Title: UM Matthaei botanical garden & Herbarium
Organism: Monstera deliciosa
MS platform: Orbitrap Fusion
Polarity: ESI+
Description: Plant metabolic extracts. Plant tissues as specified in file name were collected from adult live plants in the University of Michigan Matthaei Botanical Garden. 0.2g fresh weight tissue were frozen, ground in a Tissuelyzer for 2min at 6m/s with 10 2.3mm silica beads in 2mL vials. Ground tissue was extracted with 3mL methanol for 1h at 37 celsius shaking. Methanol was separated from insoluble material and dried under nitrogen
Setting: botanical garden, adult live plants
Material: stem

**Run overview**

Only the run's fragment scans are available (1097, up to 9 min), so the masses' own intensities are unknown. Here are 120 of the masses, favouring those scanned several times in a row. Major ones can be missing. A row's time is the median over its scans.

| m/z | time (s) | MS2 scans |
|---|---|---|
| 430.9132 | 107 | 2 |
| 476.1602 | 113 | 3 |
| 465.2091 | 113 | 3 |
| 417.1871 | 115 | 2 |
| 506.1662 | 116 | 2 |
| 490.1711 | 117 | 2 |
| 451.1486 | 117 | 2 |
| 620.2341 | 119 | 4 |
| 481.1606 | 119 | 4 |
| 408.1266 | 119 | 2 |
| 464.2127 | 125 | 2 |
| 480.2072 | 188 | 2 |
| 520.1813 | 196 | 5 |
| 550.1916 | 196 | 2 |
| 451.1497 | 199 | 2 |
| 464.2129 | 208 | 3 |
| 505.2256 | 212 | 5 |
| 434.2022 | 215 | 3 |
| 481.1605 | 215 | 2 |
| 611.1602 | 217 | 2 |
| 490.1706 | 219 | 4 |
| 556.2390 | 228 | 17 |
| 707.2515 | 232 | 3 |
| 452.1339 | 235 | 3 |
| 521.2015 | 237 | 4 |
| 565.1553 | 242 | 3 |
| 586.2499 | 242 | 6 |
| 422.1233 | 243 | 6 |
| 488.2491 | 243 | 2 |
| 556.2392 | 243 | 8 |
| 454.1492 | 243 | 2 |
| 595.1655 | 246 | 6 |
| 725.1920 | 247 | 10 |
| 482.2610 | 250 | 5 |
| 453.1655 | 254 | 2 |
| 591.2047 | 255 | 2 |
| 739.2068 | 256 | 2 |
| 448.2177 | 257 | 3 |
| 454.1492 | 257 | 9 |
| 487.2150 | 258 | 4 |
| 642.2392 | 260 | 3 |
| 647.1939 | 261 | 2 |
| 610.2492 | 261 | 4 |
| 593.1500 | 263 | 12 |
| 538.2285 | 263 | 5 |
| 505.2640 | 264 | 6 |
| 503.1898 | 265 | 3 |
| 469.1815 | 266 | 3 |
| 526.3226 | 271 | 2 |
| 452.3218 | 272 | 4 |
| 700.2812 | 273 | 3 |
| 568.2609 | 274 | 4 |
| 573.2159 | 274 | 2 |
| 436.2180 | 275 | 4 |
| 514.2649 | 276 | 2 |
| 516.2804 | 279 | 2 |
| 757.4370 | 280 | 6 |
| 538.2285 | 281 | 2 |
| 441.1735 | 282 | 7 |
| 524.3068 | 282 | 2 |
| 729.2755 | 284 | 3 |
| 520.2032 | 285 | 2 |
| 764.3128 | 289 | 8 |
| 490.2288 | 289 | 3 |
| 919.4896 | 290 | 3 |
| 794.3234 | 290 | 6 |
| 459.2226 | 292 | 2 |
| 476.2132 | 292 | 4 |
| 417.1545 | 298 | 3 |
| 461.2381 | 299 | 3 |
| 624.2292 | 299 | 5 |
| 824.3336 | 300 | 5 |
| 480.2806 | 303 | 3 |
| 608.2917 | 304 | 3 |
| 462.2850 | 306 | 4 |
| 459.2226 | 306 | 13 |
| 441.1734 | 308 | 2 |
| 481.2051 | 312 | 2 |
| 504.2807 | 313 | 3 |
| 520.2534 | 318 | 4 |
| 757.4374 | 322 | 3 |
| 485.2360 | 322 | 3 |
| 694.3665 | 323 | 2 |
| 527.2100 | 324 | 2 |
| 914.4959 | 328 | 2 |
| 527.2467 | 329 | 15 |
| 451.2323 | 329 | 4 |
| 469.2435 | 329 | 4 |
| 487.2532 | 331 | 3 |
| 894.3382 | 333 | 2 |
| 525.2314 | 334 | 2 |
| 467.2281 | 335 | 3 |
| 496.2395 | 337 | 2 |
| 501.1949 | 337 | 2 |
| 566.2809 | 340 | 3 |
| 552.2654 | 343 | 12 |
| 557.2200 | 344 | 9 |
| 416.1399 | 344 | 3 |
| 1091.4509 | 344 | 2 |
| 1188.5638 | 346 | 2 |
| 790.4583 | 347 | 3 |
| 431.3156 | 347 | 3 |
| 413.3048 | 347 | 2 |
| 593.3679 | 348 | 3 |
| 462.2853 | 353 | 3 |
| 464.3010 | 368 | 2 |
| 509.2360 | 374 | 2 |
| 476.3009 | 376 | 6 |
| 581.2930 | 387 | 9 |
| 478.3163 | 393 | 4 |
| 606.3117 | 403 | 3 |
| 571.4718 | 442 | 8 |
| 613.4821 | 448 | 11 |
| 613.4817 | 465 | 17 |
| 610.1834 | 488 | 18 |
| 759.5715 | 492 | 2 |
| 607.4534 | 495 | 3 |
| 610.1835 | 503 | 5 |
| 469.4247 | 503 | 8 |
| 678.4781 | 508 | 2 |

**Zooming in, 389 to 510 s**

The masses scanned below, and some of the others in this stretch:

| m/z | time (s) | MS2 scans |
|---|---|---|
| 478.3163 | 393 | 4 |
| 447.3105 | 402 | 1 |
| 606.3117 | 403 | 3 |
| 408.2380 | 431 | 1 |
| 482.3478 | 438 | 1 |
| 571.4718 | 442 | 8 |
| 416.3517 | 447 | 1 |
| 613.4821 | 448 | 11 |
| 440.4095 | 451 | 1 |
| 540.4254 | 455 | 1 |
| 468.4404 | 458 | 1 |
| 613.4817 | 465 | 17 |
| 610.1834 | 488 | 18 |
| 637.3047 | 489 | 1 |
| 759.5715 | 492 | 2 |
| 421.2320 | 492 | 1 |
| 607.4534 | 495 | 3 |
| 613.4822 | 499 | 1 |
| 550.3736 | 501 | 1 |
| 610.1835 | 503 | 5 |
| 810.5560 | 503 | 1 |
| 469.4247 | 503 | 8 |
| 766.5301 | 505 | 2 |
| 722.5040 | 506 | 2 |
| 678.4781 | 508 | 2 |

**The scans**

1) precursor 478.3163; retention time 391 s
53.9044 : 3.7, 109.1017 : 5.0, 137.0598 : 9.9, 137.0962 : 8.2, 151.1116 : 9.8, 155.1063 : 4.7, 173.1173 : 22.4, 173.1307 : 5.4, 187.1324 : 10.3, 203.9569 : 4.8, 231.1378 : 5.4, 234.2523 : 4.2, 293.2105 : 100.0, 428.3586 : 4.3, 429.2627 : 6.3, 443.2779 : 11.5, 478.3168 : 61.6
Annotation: Best ion formula, uncertain: C27H44NO6+.
Peaks:
- m/z 478.3168 C27H44NO6+ (precursor)
- m/z 443.2779 C27H39O5+ (loss of H2O + NH3)
- m/z 429.2627 C26H37O5+
- m/z 293.2105 C18H29O3+ (loss of C9H15NO3)
- m/z 231.1378 C15H19O2+
- m/z 187.1324 C10H19O3+
- m/z 173.1173 C9H17O3+
- m/z 155.1063 C9H15O2+
- m/z 151.1116 C10H15O+
- m/z 137.0962 C9H13O+
- m/z 137.0598 C8H9O2+
- m/z 109.1017 C8H13+

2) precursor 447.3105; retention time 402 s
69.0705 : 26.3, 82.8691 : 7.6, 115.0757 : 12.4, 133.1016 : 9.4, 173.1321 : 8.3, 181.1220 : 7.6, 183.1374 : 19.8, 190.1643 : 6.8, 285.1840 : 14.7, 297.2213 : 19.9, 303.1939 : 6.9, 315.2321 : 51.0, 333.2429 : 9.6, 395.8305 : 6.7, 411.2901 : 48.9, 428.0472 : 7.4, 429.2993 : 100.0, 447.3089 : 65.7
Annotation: Composition C27H43O5+; not identified further.
Peaks:
- m/z 447.3089 C27H43O5+ (precursor)
- m/z 429.2993 C27H41O4+ (loss of H2O)
- m/z 411.2901 C27H39O3+ (loss of 2 H2O)
- m/z 333.2429 C21H33O3+ (loss of C6H10O2)
- m/z 315.2321 C21H31O2+ (loss of C6H12O3)
- m/z 297.2213 C21H29O+ (loss of C6H14O4)
- m/z 285.1840 C19H25O2+ (loss of C8H18O3)
- m/z 183.1374 C11H19O2+
- m/z 181.1220 C11H17O2+
- m/z 173.1321 C13H17+
- m/z 133.1016 C10H13+
- m/z 115.0757 C6H11O2+
- m/z 69.0705 C5H9+

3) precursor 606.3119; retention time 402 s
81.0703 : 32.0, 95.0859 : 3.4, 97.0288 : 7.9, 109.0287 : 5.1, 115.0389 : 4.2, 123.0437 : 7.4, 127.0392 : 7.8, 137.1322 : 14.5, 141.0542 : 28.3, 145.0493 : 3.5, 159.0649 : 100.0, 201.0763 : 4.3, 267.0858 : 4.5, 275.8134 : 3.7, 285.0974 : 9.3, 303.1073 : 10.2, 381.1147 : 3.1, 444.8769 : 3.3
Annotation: Likely formula C28H44O13 ([M+NH4]+, ion C28H48NO13+).
Peaks:
- m/z 303.1073 C13H19O8+
- m/z 285.0974 C13H17O7+
- m/z 267.0858 C13H15O6+
- m/z 201.0763 C9H13O5+
- m/z 159.0649 C7H11O4+
- m/z 141.0542 C7H9O3+
- m/z 137.1322 C10H17+
- m/z 127.0392 C6H7O3+
- m/z 123.0437 C7H7O2+
- m/z 115.0389 C5H7O3+
- m/z 109.0287 C6H5O2+
- m/z 97.0288 C5H5O2+
- m/z 81.0703 C6H9+

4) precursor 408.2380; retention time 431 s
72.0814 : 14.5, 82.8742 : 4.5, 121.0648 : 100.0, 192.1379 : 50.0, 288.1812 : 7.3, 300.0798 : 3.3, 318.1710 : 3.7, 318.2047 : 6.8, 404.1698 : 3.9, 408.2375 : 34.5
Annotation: Best ion formula, uncertain: C22H34NO6+.
Peaks:
- m/z 408.2375 C22H34NO6+ (precursor)
- m/z 288.1812 C14H26NO5+ (loss of C8H8O)
- m/z 192.1379 C12H18NO+
- m/z 121.0648 C8H9O+
- m/z 72.0814 C4H10N+

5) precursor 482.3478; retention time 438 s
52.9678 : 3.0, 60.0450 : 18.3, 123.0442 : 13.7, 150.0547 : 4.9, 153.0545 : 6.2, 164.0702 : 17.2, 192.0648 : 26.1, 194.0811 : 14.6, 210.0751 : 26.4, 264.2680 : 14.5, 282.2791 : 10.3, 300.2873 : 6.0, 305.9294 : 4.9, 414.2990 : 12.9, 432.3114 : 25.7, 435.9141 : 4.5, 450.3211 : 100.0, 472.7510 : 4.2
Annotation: Neutral losses: CH4O to 450.3211. Candidate ion formulas, none certain: C27H48NO6+, score 0.89. If C27H48NO6+: fragments: 450.3211 C26H44NO5+, 432.3114 C26H42NO4+, 414.2990 C26H40NO3+, 282.2791 C18H36NO+, 264.2680 C18H34N+, 210.0751 C10H12NO4+, 194.0811 C10H12NO3+, 192.0648 C10H10NO3+, 164.0702 C9H10NO2+, 153.0545 C8H9O3+, 150.0547 C8H8NO2+, 123.0442 C7H7O2+, 60.0450 C2H6NO+.

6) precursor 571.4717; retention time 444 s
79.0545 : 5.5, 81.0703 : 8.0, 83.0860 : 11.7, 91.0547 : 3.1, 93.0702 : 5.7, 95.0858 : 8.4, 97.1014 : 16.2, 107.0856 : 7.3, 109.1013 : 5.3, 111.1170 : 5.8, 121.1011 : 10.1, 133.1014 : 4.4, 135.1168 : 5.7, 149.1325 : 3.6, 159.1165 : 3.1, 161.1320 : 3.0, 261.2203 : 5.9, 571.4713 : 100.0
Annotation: Composition C37H63O4+; not identified further. Class: Glycerolipids.
Peaks:
- m/z 571.4713 C37H63O4+ (precursor)
- m/z 261.2203 C18H29O+
- m/z 161.1320 C12H17+
- m/z 159.1165 C12H15+
- m/z 149.1325 C11H17+
- m/z 135.1168 C10H15+
- m/z 133.1014 C10H13+
- m/z 121.1011 C9H13+
- m/z 111.1170 C8H15+
- m/z 109.1013 C8H13+
- m/z 107.0856 C8H11+
- m/z 97.1014 C7H13+
- m/z 95.0858 C7H11+
- m/z 93.0702 C7H9+
- m/z 91.0547 C7H7+
- m/z 83.0860 C6H11+
- m/z 81.0703 C6H9+
- m/z 79.0545 C6H7+

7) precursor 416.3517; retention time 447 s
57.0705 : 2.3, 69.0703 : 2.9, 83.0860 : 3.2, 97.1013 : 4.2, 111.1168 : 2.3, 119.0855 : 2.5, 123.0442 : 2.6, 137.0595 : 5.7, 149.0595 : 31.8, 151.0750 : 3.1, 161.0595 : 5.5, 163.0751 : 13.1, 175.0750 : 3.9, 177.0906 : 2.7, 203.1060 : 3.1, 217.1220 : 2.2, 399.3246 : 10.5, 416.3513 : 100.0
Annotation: Composition C27H46NO2+; not identified further.
Peaks:
- m/z 416.3513 C27H46NO2+ (precursor)
- m/z 399.3246 C27H43O2+ (loss of NH3)
- m/z 217.1220 C14H17O2+ (loss of C13H29N)
- m/z 203.1060 C13H15O2+
- m/z 177.0906 C11H13O2+
- m/z 175.0750 C11H11O2+
- m/z 163.0751 C10H11O2+
- m/z 161.0595 C10H9O2+
- m/z 151.0750 C9H11O2+
- m/z 149.0595 C9H9O2+
- m/z 137.0595 C8H9O2+
- m/z 123.0442 C7H7O2+
- m/z 119.0855 C9H11+
- m/z 111.1168 C8H15+
- m/z 97.1013 C7H13+
- m/z 83.0860 C6H11+
- m/z 69.0703 C5H9+
- m/z 57.0705 C4H9+

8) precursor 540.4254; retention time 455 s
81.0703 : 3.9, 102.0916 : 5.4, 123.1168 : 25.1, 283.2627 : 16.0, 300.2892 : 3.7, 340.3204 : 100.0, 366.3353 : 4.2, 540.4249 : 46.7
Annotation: Composition C31H58NO6+; not identified further. Class: Fatty Acyls.
Peaks:
- m/z 540.4249 C31H58NO6+ (precursor)
- m/z 366.3353 C23H44NO2+ (loss of C8H14O4)
- m/z 340.3204 C21H42NO2+
- m/z 283.2627 C18H35O2+
- m/z 123.1168 C9H15+
- m/z 102.0916 C5H12NO+

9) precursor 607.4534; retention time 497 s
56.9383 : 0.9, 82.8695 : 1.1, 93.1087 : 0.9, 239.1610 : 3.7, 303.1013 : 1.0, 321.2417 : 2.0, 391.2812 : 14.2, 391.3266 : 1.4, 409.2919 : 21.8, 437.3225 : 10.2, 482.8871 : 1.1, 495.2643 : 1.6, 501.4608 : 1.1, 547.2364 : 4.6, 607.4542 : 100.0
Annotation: Candidate ion formulas, none certain: C31H63N2O9+, score 0.21.

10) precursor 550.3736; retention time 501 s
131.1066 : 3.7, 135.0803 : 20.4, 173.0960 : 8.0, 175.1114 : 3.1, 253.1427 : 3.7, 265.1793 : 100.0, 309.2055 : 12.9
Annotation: Composition C31H52NO7+; not identified further.
Peaks:
- m/z 309.2055 C18H29O4+
- m/z 265.1793 C16H25O3+
- m/z 173.0960 C12H13O+
- m/z 135.0803 C9H11O+

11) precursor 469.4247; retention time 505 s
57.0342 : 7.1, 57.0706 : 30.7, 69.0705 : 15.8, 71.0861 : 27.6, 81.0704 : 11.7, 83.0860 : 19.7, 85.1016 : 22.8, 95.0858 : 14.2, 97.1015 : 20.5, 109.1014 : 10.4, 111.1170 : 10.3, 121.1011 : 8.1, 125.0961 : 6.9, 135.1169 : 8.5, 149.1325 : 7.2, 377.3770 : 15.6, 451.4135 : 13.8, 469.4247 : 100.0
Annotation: Probably MG 26:1, C29H56O4, as [M+H]+.
Peaks:
- m/z 469.4247 C29H57O4+ (precursor)
- m/z 451.4135 C29H55O3+ (loss of H2O)
- m/z 377.3770 C26H49O+ (loss of C3H8O3)
- m/z 149.1325 C11H17+
- m/z 135.1169 C10H15+
- m/z 125.0961 C8H13O+
- m/z 121.1011 C9H13+
- m/z 111.1170 C8H15+
- m/z 109.1014 C8H13+
- m/z 97.1015 C7H13+
- m/z 95.0858 C7H11+
- m/z 85.1016 C6H13+
- m/z 83.0860 C6H11+
- m/z 81.0704 C6H9+
- m/z 71.0861 C5H11+
- m/z 69.0705 C5H9+
- m/z 57.0706 C4H9+
- m/z 57.0342 C3H5O+

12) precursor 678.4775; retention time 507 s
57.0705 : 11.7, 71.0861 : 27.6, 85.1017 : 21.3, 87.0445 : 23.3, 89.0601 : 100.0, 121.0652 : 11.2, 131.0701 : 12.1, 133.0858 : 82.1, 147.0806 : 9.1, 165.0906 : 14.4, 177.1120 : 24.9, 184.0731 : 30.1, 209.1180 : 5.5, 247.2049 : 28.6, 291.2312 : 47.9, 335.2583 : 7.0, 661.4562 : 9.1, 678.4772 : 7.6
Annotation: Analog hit: Nonoxynol-9 | CCCCCCCCCc1ccc(OCCOCCOCCOCCOCCOCCOCCOCCOCCO)cc1 | [M+NH4]+ | delta +44.0262 | +C2H4O. That gives C35H64O11 ([M+NH4]+). Treat the relationship as a lead only.
Peaks:
- m/z 678.4772 C35H68NO11+ (precursor)
- m/z 335.2583 C21H35O3+
- m/z 291.2312 C19H31O2+
- m/z 247.2049 C17H27O+
- m/z 209.1180 C12H17O3+
- m/z 177.1120 C8H17O4+
- m/z 165.0906 C10H13O2+
- m/z 147.0806 C10H11O+
- m/z 133.0858 C6H13O3+
- m/z 131.0701 C6H11O3+
- m/z 121.0652 C8H9O+
- m/z 89.0601 C4H9O2+
- m/z 87.0445 C4H7O2+
- m/z 85.1017 C6H13+
- m/z 71.0861 C5H11+
- m/z 57.0705 C4H9+

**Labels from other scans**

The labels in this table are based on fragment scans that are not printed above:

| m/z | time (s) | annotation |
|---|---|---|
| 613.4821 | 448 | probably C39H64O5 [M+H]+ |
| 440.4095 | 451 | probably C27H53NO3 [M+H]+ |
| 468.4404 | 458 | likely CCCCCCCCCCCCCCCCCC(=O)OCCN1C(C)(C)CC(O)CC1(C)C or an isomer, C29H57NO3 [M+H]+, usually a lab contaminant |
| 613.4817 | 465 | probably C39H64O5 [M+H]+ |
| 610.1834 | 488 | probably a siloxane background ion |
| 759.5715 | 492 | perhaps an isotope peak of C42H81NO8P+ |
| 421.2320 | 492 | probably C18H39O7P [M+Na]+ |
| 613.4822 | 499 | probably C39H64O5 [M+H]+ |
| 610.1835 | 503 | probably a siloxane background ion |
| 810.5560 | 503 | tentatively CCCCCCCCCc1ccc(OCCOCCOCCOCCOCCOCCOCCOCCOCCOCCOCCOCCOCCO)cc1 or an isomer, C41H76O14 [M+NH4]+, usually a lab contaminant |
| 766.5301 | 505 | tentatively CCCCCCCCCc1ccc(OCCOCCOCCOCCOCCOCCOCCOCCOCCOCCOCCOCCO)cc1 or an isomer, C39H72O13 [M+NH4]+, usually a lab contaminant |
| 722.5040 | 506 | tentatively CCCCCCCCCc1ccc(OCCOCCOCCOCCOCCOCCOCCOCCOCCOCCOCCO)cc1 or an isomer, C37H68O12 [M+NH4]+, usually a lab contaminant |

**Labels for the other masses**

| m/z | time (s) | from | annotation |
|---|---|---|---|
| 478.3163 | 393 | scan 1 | tentatively C27H44NO6+ |
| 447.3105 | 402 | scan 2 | C27H43O5+ |
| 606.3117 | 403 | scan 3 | probably C28H44O13 [M+NH4]+ |
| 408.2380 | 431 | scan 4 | tentatively C22H34NO6+ |
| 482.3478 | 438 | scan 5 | unknown |
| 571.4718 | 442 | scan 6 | C37H63O4+ |
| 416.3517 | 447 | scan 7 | C27H46NO2+ |
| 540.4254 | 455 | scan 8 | C31H58NO6+ |
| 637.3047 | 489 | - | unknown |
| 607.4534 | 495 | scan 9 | unknown |
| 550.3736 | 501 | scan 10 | C31H52NO7+ |
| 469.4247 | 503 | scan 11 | likely MG 26:1, C29H56O4 [M+H]+ |
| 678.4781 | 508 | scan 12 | probably C35H64O11 [M+NH4]+ |